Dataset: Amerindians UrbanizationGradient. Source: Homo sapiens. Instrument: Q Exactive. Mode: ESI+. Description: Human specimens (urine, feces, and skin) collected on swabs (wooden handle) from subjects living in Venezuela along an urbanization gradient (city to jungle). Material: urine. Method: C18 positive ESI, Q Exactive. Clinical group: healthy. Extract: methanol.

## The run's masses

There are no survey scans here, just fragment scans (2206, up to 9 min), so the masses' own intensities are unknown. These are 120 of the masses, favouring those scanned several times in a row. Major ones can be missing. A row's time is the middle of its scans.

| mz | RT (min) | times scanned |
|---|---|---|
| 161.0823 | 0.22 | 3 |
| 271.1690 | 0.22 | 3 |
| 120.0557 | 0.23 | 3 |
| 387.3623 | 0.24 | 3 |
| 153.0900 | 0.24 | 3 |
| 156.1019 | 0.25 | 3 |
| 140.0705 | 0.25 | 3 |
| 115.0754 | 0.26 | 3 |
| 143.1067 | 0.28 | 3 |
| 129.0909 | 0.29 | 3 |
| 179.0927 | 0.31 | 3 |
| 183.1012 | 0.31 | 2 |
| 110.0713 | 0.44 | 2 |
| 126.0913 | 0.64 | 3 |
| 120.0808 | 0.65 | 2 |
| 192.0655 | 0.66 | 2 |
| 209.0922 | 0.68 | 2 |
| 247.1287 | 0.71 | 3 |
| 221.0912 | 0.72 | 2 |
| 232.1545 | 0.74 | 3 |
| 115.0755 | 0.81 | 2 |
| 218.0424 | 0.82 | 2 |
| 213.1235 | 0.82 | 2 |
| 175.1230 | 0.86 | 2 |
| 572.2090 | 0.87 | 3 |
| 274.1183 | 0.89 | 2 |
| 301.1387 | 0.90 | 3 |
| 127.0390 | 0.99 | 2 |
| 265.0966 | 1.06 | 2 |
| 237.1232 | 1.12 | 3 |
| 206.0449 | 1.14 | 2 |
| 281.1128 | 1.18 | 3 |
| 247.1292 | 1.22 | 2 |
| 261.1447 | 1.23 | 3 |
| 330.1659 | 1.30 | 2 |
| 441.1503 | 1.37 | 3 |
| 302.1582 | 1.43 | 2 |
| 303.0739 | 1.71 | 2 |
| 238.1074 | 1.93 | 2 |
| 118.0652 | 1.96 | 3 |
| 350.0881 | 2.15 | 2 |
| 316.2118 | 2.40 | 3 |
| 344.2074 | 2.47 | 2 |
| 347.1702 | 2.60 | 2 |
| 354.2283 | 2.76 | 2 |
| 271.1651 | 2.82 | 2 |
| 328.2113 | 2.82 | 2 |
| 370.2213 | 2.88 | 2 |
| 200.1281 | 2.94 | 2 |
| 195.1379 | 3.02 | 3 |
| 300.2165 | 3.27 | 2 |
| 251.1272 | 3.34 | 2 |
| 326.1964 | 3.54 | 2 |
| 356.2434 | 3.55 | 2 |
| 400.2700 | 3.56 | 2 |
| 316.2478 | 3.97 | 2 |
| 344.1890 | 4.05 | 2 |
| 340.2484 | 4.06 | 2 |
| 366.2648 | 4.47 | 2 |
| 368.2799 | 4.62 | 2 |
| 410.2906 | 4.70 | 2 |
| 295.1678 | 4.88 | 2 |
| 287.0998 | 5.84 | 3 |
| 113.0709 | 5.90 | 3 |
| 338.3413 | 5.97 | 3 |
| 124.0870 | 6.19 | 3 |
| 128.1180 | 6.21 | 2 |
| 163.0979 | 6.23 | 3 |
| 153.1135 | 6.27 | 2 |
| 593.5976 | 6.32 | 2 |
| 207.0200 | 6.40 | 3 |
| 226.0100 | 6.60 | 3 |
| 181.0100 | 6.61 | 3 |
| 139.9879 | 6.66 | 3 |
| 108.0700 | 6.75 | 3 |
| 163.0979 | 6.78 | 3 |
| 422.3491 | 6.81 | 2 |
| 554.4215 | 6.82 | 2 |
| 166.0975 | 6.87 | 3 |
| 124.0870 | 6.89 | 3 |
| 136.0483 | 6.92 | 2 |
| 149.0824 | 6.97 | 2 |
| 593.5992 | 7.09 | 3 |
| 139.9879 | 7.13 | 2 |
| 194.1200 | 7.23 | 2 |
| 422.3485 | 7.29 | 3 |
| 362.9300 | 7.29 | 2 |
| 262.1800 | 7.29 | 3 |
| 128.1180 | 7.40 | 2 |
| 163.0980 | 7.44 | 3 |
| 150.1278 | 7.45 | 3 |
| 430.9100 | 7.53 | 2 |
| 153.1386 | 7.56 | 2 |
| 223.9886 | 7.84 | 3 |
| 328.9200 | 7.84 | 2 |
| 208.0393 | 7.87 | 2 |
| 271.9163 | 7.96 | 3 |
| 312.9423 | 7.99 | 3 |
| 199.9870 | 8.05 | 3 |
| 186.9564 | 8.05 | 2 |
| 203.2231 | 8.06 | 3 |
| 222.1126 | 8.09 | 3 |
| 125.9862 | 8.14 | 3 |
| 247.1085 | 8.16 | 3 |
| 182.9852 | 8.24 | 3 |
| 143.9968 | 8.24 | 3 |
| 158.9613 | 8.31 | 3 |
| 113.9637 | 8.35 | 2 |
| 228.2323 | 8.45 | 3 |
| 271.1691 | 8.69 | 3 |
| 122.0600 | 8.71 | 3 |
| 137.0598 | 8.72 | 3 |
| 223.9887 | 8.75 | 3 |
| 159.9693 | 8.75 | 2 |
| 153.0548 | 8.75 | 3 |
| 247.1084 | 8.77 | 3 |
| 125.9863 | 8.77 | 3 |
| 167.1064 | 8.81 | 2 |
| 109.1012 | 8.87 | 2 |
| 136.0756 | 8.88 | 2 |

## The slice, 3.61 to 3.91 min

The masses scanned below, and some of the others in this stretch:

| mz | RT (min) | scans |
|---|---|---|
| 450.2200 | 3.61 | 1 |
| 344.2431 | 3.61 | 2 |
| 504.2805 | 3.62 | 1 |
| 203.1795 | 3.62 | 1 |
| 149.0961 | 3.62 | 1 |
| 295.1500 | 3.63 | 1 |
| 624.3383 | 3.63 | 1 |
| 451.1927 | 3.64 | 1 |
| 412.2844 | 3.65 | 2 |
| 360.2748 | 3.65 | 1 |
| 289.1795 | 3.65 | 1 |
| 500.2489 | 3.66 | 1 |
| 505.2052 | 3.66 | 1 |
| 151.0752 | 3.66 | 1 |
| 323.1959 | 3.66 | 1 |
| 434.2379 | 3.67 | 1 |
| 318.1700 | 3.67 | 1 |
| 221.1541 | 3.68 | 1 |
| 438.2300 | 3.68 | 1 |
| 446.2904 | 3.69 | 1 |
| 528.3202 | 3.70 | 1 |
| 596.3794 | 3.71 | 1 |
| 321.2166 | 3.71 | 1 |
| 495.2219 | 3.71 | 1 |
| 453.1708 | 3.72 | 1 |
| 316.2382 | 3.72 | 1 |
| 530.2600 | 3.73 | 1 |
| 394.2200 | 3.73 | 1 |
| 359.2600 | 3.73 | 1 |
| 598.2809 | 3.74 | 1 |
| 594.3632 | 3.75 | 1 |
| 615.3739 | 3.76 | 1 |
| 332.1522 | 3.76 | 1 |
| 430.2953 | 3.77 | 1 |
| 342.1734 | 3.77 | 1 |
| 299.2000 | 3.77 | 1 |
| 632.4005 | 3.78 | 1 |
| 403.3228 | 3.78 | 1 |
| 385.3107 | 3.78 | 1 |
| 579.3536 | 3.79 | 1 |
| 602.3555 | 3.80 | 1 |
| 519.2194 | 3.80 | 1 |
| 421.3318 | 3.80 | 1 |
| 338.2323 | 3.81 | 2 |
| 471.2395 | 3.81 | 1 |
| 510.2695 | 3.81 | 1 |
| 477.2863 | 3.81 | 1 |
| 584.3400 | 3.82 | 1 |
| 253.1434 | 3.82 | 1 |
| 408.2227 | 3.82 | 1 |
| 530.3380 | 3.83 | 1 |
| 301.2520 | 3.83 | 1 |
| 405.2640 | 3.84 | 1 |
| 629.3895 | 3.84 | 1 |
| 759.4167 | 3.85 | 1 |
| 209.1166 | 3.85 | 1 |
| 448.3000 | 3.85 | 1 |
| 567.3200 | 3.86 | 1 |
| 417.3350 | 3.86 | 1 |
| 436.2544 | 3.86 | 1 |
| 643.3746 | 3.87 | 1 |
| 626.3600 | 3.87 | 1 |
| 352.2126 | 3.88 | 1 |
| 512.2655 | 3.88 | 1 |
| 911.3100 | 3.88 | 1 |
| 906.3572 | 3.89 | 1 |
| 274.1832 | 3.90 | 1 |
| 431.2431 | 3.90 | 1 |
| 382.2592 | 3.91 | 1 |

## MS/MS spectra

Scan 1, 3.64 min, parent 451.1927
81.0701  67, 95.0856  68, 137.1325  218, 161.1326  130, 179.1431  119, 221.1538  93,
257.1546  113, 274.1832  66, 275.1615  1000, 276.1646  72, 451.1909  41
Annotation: Best ion formula, uncertain: C21H32NaO9+. (p = 0.63).
Fragment ions: 451.1909 C21H32NaO9+ precursor | 275.1615 C15H24NaO3+ | 257.1546 C17H21O2+ | 221.1538 C14H21O2+ | 179.1431 C12H19O+ | 161.1326 C12H17+ | 137.1325 C10H17+ | 95.0856 C7H11+ | 81.0701 C6H9+

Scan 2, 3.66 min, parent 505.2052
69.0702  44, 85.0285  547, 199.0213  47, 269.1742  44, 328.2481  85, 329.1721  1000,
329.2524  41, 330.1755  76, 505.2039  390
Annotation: Likely formula C24H34O10 ([M+Na]+, ion C24H34NaO10+). (p = 0.78).
Fragment ions: 505.2039 C24H34NaO10+ precursor | 329.1721 C18H26NaO4+ | 269.1742 C15H25O4+ | 199.0213 C6H8NaO6+ | 85.0285 C4H5O2+ | 69.0702 C5H9+

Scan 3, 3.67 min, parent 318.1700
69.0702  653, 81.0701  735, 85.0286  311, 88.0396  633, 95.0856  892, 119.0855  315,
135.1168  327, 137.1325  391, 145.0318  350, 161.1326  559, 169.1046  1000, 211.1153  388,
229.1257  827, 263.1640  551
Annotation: Low-mass fragments fit 161.1326 C12H17+, 137.1325 C10H17+, 135.1168 C10H15+, 119.0855 C9H11+, 95.0856 C7H11+, 88.0396 C3H6NO2+, 85.0286 C4H5O2+, 81.0701 C6H9+, 69.0702 C5H9+.

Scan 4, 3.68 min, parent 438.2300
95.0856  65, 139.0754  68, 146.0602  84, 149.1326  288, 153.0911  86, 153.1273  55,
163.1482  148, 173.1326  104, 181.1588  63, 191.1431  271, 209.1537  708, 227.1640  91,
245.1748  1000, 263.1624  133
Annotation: Best ion formula, uncertain: C21H37NNaO5S+. This ion alone may not settle the call. (p = 0.53).
Fragment ions: 263.1624 C14H24NaO3+ | 245.1748 C13H25O4+ | 227.1640 C13H23O3+ | 209.1537 C13H21O2+ | 191.1431 C13H19O+ | 181.1588 C12H21O+ | 173.1326 C13H17+ | 163.1482 C12H19+ | 153.1273 C10H17O+ | 153.0911 C9H13O2+ | 149.1326 C11H17+ | 146.0602 C9H8NO+ | 139.0754 C8H11O2+ | 95.0856 C7H11+

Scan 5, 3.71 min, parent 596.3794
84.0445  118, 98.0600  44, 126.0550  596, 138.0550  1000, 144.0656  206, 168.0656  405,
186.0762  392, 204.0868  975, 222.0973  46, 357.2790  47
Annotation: Tentatively CC(=O)NC1C(OC2CC3C4CCC(C(C)CCC(=O)O)C4(C)CCC3C3(C)CCC(O)CC23)OC(CO)C(O)C1O or a related isomer (C32H53NO9, [M+H]+). (p = 0.52). Class: Steroids and steroid derivatives.
Ranked candidates for C32H53NO9 [M+H]+: CC(=O)NC1C(OC2CC3C4CCC(C(C)CCC(=O)O)C4(C)CCC3C3(C)CCC(O)CC23)OC(CO)C(O)C1O 0.11 | CC(=O)NC1C(OC2CCC3(C)C(C2)CC(O)C2C3CCC3(C)C(C(C)CCC(=O)O)CCC23)OC(CO)C(O)C1O 0.08 | CC(=O)NC1C(OC2CC3CC(O)CCC3(C)C3CCC4(C)C(C(C)CCC(=O)O)CCC4C23)OC(CO)C(O)C1O 0.05 | CC(=O)NC1C(OC2CCC3(C)C(CCC4C3CC(O)C3(C)C(C(C)CCC(=O)O)CCC43)C2)OC(CO)C(O)C1O 0.05 | CC(=O)NC1C(OC2CCC3(C)C(C2)C(O)CC2C4CCC(C(C)CCC(=O)O)C4(C)CCC23)OC(CO)C(O)C1O 0.04 | none of these 0.67
Fragment ions: 357.2790 C24H37O2+ | 222.0973 C8H16NO6+ | 204.0868 C8H14NO5+ | 186.0762 C8H12NO4+ | 168.0656 C8H10NO3+ | 144.0656 C6H10NO3+ | 138.0550 C7H8NO2+ | 126.0550 C6H8NO2+ | 98.0600 C5H8NO+ | 84.0445 C4H6NO+

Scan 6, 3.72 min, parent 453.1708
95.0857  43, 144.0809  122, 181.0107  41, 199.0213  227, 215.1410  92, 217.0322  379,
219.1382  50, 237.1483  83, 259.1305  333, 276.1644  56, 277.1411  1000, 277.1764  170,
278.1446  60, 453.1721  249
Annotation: Likely formula C20H30O10 ([M+Na]+, ion C20H30NaO10+). This scan alone may not settle the call. (p = 0.71).
Fragment ions: 453.1721 C20H30NaO10+ precursor | 277.1764 C15H26NaO3+ | 277.1411 C14H22NaO4+ | 259.1305 C14H20NaO3+ | 237.1483 C14H21O3+ | 219.1382 C14H19O2+ | 217.0322 C6H10NaO7+ | 215.1410 C13H20NaO+ | 199.0213 C6H8NaO6+ | 181.0107 C6H6NaO5+ | 95.0857 C7H11+

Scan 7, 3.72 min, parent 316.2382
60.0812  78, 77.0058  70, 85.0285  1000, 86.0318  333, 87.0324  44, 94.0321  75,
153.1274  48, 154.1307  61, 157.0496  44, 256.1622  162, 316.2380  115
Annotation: Low-mass fragments fit 85.0285 C4H5O2+, 60.0812 C3H10N+. Commonly read as 85.0285 (the acylcarnitine marker), though other structures fit.

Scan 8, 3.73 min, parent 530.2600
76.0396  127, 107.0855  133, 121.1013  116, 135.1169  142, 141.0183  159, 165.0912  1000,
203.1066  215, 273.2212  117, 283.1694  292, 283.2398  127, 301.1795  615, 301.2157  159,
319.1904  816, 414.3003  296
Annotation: Likely formula C25H36O11 ([M+NH4]+, ion C25H40NO11+). (p = 0.96).
Fragment ions: 319.1904 C19H27O4+ | 301.2157 C20H29O2+ | 301.1795 C19H25O3+ | 283.1694 C19H23O2+ | 273.2212 C19H29O+ | 203.1066 C13H15O2+ | 165.0912 C10H13O2+ | 141.0183 C6H5O4+ | 135.1169 C10H15+ | 121.1013 C9H13+ | 107.0855 C8H11+

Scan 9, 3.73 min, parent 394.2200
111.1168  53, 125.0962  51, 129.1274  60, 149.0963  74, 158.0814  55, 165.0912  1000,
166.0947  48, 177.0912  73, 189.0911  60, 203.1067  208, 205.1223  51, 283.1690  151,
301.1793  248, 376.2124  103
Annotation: Likely formula C21H31NO6 ([M+H]+, ion C21H32NO6+). (p = 0.87).
Fragment ions: 376.2124 C21H30NO5+ | 301.1793 C19H25O3+ | 283.1690 C19H23O2+ | 205.1223 C13H17O2+ | 203.1067 C13H15O2+ | 189.0911 C12H13O2+ | 177.0912 C11H13O2+ | 165.0912 C10H13O2+ | 158.0814 C7H12NO3+ | 149.0963 C10H13O+ | 129.1274 C8H17O+ | 125.0962 C8H13O+ | 111.1168 C8H15+

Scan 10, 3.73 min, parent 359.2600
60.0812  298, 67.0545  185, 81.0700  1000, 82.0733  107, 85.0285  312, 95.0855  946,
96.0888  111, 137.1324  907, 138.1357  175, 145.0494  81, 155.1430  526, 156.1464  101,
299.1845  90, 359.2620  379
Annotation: Low-mass fragments fit 137.1324 C10H17+, 95.0855 C7H11+, 85.0285 C4H5O2+, 81.0700 C6H9+, 67.0545 C5H7+, 60.0812 C3H10N+. Commonly read as 85.0285 (the acylcarnitine marker), though other structures fit.

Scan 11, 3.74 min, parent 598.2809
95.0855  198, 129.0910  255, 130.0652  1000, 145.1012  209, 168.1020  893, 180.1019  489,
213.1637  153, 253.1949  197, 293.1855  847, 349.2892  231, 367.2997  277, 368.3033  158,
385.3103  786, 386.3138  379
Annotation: Low-mass fragments fit 145.1012 C11H13+, 130.0652 C9H8N+, 95.0855 C7H11+. Commonly read as 130.0652 (indole methylene), though other structures fit.

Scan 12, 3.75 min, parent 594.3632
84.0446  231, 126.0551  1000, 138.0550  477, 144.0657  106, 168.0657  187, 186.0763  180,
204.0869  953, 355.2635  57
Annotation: Tentatively CC(=O)NC1C(OC2C=C3CC(O)CCC3(C)C3CCC4(C)C(C(C)CCC(=O)O)CCC4C23)OC(CO)C(O)C1O or a related isomer (C32H51NO9, [M+H]+). (p = 0.51). Class: Steroids and steroid derivatives.
Ranked candidates: CC(=O)NC1C(OC2C=C3CC(O)CCC3(C)C3CCC4(C)C(C(C)CCC(=O)O)CCC4C23)OC(CO)C(O)C1O as [M+H]+ 0.34 | CC(=O)NC1C(OC2CCC3(C)C(C2)C(O)C(O)C2C4CCC(C(C)CCC(=O)O)C4(C)CCC23)OC(CO)C(O)C1O as [M+H-H2O]+ 0.08 | none of these 0.58
Fragment ions: 355.2635 C24H35O2+ | 204.0869 C8H14NO5+ | 186.0763 C8H12NO4+ | 168.0657 C8H10NO3+ | 144.0657 C6H10NO3+ | 138.0550 C7H8NO2+ | 126.0551 C6H8NO2+ | 84.0446 C4H6NO+

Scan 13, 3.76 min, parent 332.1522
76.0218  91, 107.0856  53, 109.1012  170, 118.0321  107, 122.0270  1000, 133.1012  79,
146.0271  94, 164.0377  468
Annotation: Likely formula C15H25NO5S ([M+H]+, ion C15H26NO5S+). (p = 0.90). Class: Carboxylic acids and derivatives.
Fragment ions: 164.0377 C5H10NO3S+ | 146.0271 C5H8NO2S+ | 133.1012 C10H13+ | 122.0270 C3H8NO2S+ | 118.0321 C4H8NOS+ | 109.1012 C8H13+ | 107.0856 C8H11+ | 76.0218 C2H6NS+

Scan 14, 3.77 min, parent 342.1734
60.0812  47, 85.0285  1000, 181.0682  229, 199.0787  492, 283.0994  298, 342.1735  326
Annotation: Best ion formula, uncertain: C17H28NO4S+. This ion alone may not settle the call. (p = 0.81).
Fragment ions: 342.1735 C17H28NO4S+ precursor | 283.0994 C14H19O4S+ | 199.0787 C10H15O2S+ | 181.0682 C10H13OS+ | 85.0285 C4H5O2+ | 60.0812 C3H10N+

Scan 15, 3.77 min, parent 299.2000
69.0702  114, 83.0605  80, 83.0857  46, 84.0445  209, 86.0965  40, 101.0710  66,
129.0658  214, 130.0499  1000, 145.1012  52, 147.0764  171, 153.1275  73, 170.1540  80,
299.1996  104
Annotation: Low-mass fragments fit 145.1012 C11H13+, 84.0445 C4H6NO+, 83.0605 C4H7N2+, 69.0702 C5H9+. Commonly read as 84.0445 (glutamate or glutamine fragment), though other structures fit.

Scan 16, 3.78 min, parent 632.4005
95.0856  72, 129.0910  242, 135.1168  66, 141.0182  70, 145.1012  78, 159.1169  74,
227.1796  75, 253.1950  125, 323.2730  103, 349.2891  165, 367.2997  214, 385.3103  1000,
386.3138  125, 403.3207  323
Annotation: Likely formula C32H54O11 ([M+NH4]+, ion C32H58NO11+).

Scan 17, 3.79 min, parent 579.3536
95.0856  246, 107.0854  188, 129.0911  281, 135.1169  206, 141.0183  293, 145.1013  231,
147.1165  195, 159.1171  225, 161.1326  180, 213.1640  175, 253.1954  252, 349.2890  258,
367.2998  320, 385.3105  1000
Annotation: Elutes with scan 16, and the two masses fit one molecule, C32H54O11, as [M+NH4]+ there and [M+H-2H2O]+ here. Without that clue: Low-mass fragments fit 161.1326 C12H17+, 159.1171 C12H15+, 147.1165 C11H15+, 145.1013 C11H13+, 135.1169 C10H15+, 129.0911 C7H13O2+, 107.0854 C8H11+, 95.0856 C7H11+.

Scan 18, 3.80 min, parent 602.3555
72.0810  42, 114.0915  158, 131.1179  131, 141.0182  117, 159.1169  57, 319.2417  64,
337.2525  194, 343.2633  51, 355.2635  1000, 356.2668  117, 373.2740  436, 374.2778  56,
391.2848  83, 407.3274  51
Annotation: Composition C30H52NO11+; not identified further. Much of the strong signal is not assigned to this ion.

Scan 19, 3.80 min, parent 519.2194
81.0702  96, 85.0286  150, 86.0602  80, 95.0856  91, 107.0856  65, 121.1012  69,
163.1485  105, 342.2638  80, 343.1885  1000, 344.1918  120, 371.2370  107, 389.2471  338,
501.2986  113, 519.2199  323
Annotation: Likely formula C25H36O10 ([M+Na]+, ion C25H36NaO10+). (p = 0.95).
Ranked candidates for C25H36O10 [M+Na]+: alpha-CMBHC glucuronide, Cc1c(C)c2c(c(C)c1OC1OC(C(=O)O)C(O)C(O)C1O)CCC(C)(CCCC(C)C(=O)O)O2 0.10 | none of these 0.90
Fragment ions: 519.2199 C25H36NaO10+ precursor | 343.1885 C19H28NaO4+ | 163.1485 C12H19+ | 121.1012 C9H13+ | 107.0856 C8H11+ | 95.0856 C7H11+ | 85.0286 C4H5O2+ | 81.0702 C6H9+

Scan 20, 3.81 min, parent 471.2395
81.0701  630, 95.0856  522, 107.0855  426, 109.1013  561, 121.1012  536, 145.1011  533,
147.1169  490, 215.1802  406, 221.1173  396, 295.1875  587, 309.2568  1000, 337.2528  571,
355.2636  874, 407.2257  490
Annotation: Low-mass fragments fit 147.1169 C11H15+, 145.1011 C11H13+, 121.1012 C9H13+, 109.1013 C8H13+, 107.0855 C8H11+, 95.0856 C7H11+, 81.0701 C6H9+.

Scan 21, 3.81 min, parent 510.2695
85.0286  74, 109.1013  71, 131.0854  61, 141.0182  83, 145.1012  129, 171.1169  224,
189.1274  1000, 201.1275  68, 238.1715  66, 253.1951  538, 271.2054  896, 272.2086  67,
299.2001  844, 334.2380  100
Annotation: Likely formula C26H36O9 ([M+NH4]+, ion C26H40NO9+). (p = 0.97). Class: Prenol lipids.
Fragment ions: 334.2380 C20H32NO3+ | 299.2001 C20H27O2+ | 271.2054 C19H27O+ | 253.1951 C19H25+ | 201.1275 C14H17O+ | 189.1274 C13H17O+ | 171.1169 C13H15+ | 145.1012 C11H13+ | 141.0182 C6H5O4+ | 131.0854 C10H11+ | 109.1013 C8H13+ | 85.0286 C4H5O2+

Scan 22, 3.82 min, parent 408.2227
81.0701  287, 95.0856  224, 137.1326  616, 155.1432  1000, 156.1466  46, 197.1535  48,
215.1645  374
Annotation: Likely formula C18H30O9 ([M+NH4]+, ion C18H34NO9+). (p = 0.82).
Fragment ions: 215.1645 C12H23O3+ | 197.1535 C12H21O2+ | 155.1432 C10H19O+ | 137.1326 C10H17+ | 95.0856 C7H11+ | 81.0701 C6H9+

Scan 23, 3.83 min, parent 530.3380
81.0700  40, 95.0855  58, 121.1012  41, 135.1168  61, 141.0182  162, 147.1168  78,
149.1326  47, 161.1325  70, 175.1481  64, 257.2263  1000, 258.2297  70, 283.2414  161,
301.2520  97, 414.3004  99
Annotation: Low-mass fragments fit 161.1325 C12H17+, 147.1168 C11H15+, 135.1168 C10H15+, 95.0855 C7H11+.

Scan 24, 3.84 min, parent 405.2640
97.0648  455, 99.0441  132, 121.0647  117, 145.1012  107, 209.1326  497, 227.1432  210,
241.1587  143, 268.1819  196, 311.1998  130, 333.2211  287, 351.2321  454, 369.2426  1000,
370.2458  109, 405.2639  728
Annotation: Tentatively 7alpha,12alpha-dihydroxy-3-oxochol-4-en-24-oate, CC(CCC(=O)O)C1CCC2C3C(O)CC4=CC(=O)CCC4(C)C3CC(O)C12C or a related isomer (C24H36O5, [M+H]+). (p = 0.51). Class: Steroids and steroid derivatives.
Ranked candidates for C24H36O5 [M+H]+: 7alpha,12alpha-dihydroxy-3-oxochol-4-en-24-oate, CC(CCC(=O)O)C1CCC2C3C(O)CC4=CC(=O)CCC4(C)C3CC(O)C12C 0.36 | 3alpha,12alpha-Dihydroxy-6-oxo-5beta-chol-7-en-24-oic Acid, CC(CCC(=O)O)C1CCC2C3=CC(=O)C4CC(O)CCC4(C)C3CC(O)C21C 0.12 | none of these 0.52
Fragment ions: 405.2639 C24H37O5+ precursor | 369.2426 C24H33O3+ | 351.2321 C24H31O2+ | 333.2211 C24H29O+ | 311.1998 C21H27O2+ | 268.1819 C19H24O+• | 241.1587 C17H21O+ | 227.1432 C16H19O+ | 209.1326 C16H17+ | 145.1012 C11H13+ | 121.0647 C8H9O+ | 99.0441 C5H7O2+ | 97.0648 C6H9O+

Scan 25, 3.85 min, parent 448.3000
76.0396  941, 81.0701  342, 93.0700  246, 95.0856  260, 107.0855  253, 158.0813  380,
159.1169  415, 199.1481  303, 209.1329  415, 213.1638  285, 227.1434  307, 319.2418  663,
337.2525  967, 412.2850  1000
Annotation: Low-mass fragments fit 159.1169 C12H15+, 158.0813 C7H12NO3+, 107.0855 C8H11+, 95.0856 C7H11+, 93.0700 C7H9+, 81.0701 C6H9+, 76.0396 C2H6NO2+.

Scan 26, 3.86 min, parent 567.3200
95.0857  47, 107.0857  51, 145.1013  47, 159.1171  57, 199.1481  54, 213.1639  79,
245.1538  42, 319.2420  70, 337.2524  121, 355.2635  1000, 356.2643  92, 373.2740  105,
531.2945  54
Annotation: Composition C30H47O10+; not identified further. (p = 1.00). Class: Steroids and steroid derivatives.
Fragment ions: 531.2945 C30H43O8+ | 373.2740 C24H37O3+ | 355.2635 C24H35O2+ | 337.2524 C24H33O+ | 245.1538 C16H21O2+ | 213.1639 C16H21+ | 199.1481 C15H19+ | 159.1171 C12H15+ | 145.1013 C11H13+ | 107.0857 C8H11+ | 95.0857 C7H11+

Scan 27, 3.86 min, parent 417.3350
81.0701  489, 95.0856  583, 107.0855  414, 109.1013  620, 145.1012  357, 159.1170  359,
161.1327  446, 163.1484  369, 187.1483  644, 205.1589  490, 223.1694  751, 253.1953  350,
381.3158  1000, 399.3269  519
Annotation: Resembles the [M+H-H2O]+ spectrum of 24-oxocholesterol (LMST01010133) (CC(C)C(=O)CCC(C)C1CCC2C3CC=C4CC(O)CCC4(C)C3CCC12C, m/z 383.3308); the precursor differs by +H2O2. That gives C27H45O3+. The scaffold is a hypothesis.
Fragment ions: 399.3269 C27H43O2+ | 223.1694 C14H23O2+ | 187.1483 C14H19+ | 163.1484 C12H19+ | 161.1327 C12H17+ | 159.1170 C12H15+ | 145.1012 C11H13+ | 109.1013 C8H13+ | 107.0855 C8H11+ | 95.0856 C7H11+ | 81.0701 C6H9+

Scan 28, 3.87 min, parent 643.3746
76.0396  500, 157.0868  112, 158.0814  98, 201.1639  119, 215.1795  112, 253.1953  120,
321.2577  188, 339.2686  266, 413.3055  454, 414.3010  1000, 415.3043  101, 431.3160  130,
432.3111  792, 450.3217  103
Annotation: Low-mass fragments fit 158.0814 C7H12NO3+, 157.0868 C8H13O3+, 76.0396 C2H6NO2+.

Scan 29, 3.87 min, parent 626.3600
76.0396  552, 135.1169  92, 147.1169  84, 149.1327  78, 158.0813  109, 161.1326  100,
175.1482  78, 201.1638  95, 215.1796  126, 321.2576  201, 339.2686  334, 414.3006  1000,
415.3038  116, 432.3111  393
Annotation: Low-mass fragments fit 161.1326 C12H17+, 158.0813 C7H12NO3+, 149.1327 C11H17+, 147.1169 C11H15+, 135.1169 C10H15+, 76.0396 C2H6NO2+. Tentative formulas, best first: C36H53NO6P+ 0.14.

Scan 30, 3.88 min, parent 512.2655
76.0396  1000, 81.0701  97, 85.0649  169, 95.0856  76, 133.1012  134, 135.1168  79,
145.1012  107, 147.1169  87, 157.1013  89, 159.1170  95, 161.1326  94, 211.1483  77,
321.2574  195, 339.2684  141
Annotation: Likely formula C26H41NO7S ([M+H]+, ion C26H42NO7S+). (p = 0.72). Class: Steroids and steroid derivatives.
Ranked candidates: CC(CCC(=O)NCC(=O)O)C1CCC2C3CC=C4CC(OS(=O)(=O)O)CCC4(C)C3CCC12C as [M+H]+ 0.27 | CC(CCC(=O)NCC(=O)O)C1CCC2C3C(O)CC4CC(OS(=O)(=O)O)CCC4(C)C3CCC12C as [M+H-H2O]+ 0.05 | none of these 0.68
Fragment ions: 339.2684 C24H35O+ | 321.2574 C24H33+ | 211.1483 C16H19+ | 161.1326 C12H17+ | 159.1170 C12H15+ | 157.1013 C12H13+ | 147.1169 C11H15+ | 145.1012 C11H13+ | 135.1168 C10H15+ | 133.1012 C10H13+ | 95.0856 C7H11+ | 85.0649 C5H9O+ | 81.0701 C6H9+ | 76.0396 C2H6NO2+

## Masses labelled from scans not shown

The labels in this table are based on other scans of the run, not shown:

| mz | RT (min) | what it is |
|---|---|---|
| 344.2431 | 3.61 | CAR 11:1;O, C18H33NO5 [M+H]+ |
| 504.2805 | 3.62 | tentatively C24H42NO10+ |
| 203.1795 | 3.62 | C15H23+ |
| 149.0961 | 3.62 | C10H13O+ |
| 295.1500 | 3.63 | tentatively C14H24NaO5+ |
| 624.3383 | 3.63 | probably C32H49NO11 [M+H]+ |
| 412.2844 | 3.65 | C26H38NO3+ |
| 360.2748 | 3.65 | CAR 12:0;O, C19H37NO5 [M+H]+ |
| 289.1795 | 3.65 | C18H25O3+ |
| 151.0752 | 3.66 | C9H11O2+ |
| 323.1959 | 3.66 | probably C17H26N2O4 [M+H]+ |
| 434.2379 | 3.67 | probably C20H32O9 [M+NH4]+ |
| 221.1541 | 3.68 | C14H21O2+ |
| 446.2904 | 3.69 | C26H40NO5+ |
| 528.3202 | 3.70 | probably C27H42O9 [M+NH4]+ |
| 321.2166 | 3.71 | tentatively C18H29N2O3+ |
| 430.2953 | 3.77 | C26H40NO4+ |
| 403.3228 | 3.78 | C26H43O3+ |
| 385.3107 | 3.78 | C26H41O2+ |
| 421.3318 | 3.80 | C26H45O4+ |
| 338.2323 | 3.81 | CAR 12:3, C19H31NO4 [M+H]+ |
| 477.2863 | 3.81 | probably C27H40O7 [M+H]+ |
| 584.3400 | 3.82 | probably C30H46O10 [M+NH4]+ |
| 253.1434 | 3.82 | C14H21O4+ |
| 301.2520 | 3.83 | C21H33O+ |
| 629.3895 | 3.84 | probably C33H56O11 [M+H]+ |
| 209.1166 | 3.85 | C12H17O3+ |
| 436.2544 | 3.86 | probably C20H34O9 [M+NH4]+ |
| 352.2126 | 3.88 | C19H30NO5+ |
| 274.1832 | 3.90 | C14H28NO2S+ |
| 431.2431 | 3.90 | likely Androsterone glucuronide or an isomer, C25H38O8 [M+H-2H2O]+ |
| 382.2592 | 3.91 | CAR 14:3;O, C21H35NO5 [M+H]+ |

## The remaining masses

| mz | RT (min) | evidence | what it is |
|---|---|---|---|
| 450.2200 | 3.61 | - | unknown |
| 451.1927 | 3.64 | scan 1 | tentatively C21H32NaO9+ |
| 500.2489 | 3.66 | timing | probably [M+NH4]+ of the molecule that gives 505.2052 (C24H34O10) |
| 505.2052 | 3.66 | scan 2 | probably C24H34O10 [M+Na]+ |
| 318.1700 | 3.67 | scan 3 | unknown |
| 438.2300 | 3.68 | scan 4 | tentatively C21H37NNaO5S+ |
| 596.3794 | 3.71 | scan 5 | tentatively CC(=O)NC1C(OC2CC3C4CCC(C(C)CCC(=O)O)C4(C)CCC3C3(C)CCC(O)CC23)OC(CO)C(O)C1O or an isomer, C32H53NO9 [M+H]+ |
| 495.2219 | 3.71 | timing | probably [M+H-H2O]+ of the molecule that gives 530.2600 (C25H36O11) |
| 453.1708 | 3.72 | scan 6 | probably C20H30O10 [M+Na]+ |
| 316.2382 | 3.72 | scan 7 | unknown |
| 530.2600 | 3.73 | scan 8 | probably C25H36O11 [M+NH4]+ |
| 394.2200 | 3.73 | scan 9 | probably C21H31NO6 [M+H]+ |
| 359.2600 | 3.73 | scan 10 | unknown |
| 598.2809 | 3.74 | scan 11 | unknown |
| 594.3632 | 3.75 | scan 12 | tentatively CC(=O)NC1C(OC2C=C3CC(O)CCC3(C)C3CCC4(C)C(C(C)CCC(=O)O)CCC4C23)OC(CO)C(O)C1O or an isomer, C32H51NO9 [M+H]+ |
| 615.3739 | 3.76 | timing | probably [M+H]+ of the molecule that gives 632.4005 (C32H54O11) |
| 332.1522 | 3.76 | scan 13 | probably C15H25NO5S [M+H]+ |
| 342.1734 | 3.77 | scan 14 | tentatively C17H28NO4S+ |
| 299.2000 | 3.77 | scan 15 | unknown |
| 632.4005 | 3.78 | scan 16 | probably C32H54O11 [M+NH4]+ |
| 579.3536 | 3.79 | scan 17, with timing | probably [M+H-2H2O]+ of the molecule that gives 632.4005 (C32H54O11) |
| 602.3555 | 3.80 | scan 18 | probably C30H52NO11+ (the spectrum may be mixed) |
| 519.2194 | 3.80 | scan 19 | probably C25H36O10 [M+Na]+ |
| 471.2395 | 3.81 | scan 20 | unknown |
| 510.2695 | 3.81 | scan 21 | probably C26H36O9 [M+NH4]+ |
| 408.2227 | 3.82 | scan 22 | probably C18H30O9 [M+NH4]+ |
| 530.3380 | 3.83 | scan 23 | unknown |
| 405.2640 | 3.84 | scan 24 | tentatively 7alpha,12alpha-dihydroxy-3-oxochol-4-en-24-oate or an isomer, C24H36O5 [M+H]+ |
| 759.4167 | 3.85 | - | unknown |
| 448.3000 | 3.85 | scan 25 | unknown |
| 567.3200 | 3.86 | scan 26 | C30H47O10+ |
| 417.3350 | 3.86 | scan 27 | C27H45O3+ |
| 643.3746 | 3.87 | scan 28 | unknown |
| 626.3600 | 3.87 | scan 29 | unknown |
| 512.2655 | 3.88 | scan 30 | probably C26H41NO7S [M+H]+ |
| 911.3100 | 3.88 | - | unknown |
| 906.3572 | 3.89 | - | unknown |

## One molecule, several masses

- At 3.66 min, 2 masses probably come from one molecule, C24H34O10: 505.2052 [M+Na]+ and 500.2489 [M+NH4]+.
- At 3.73 min, 2 masses probably come from one molecule, C25H36O11: 530.2600 [M+NH4]+ and 495.2219 [M+H-H2O]+.
- At 3.78 min, 3 masses probably come from one molecule, C32H54O11: 632.4005 [M+NH4]+, 615.3739 [M+H]+ and 579.3536 [M+H-2H2O]+.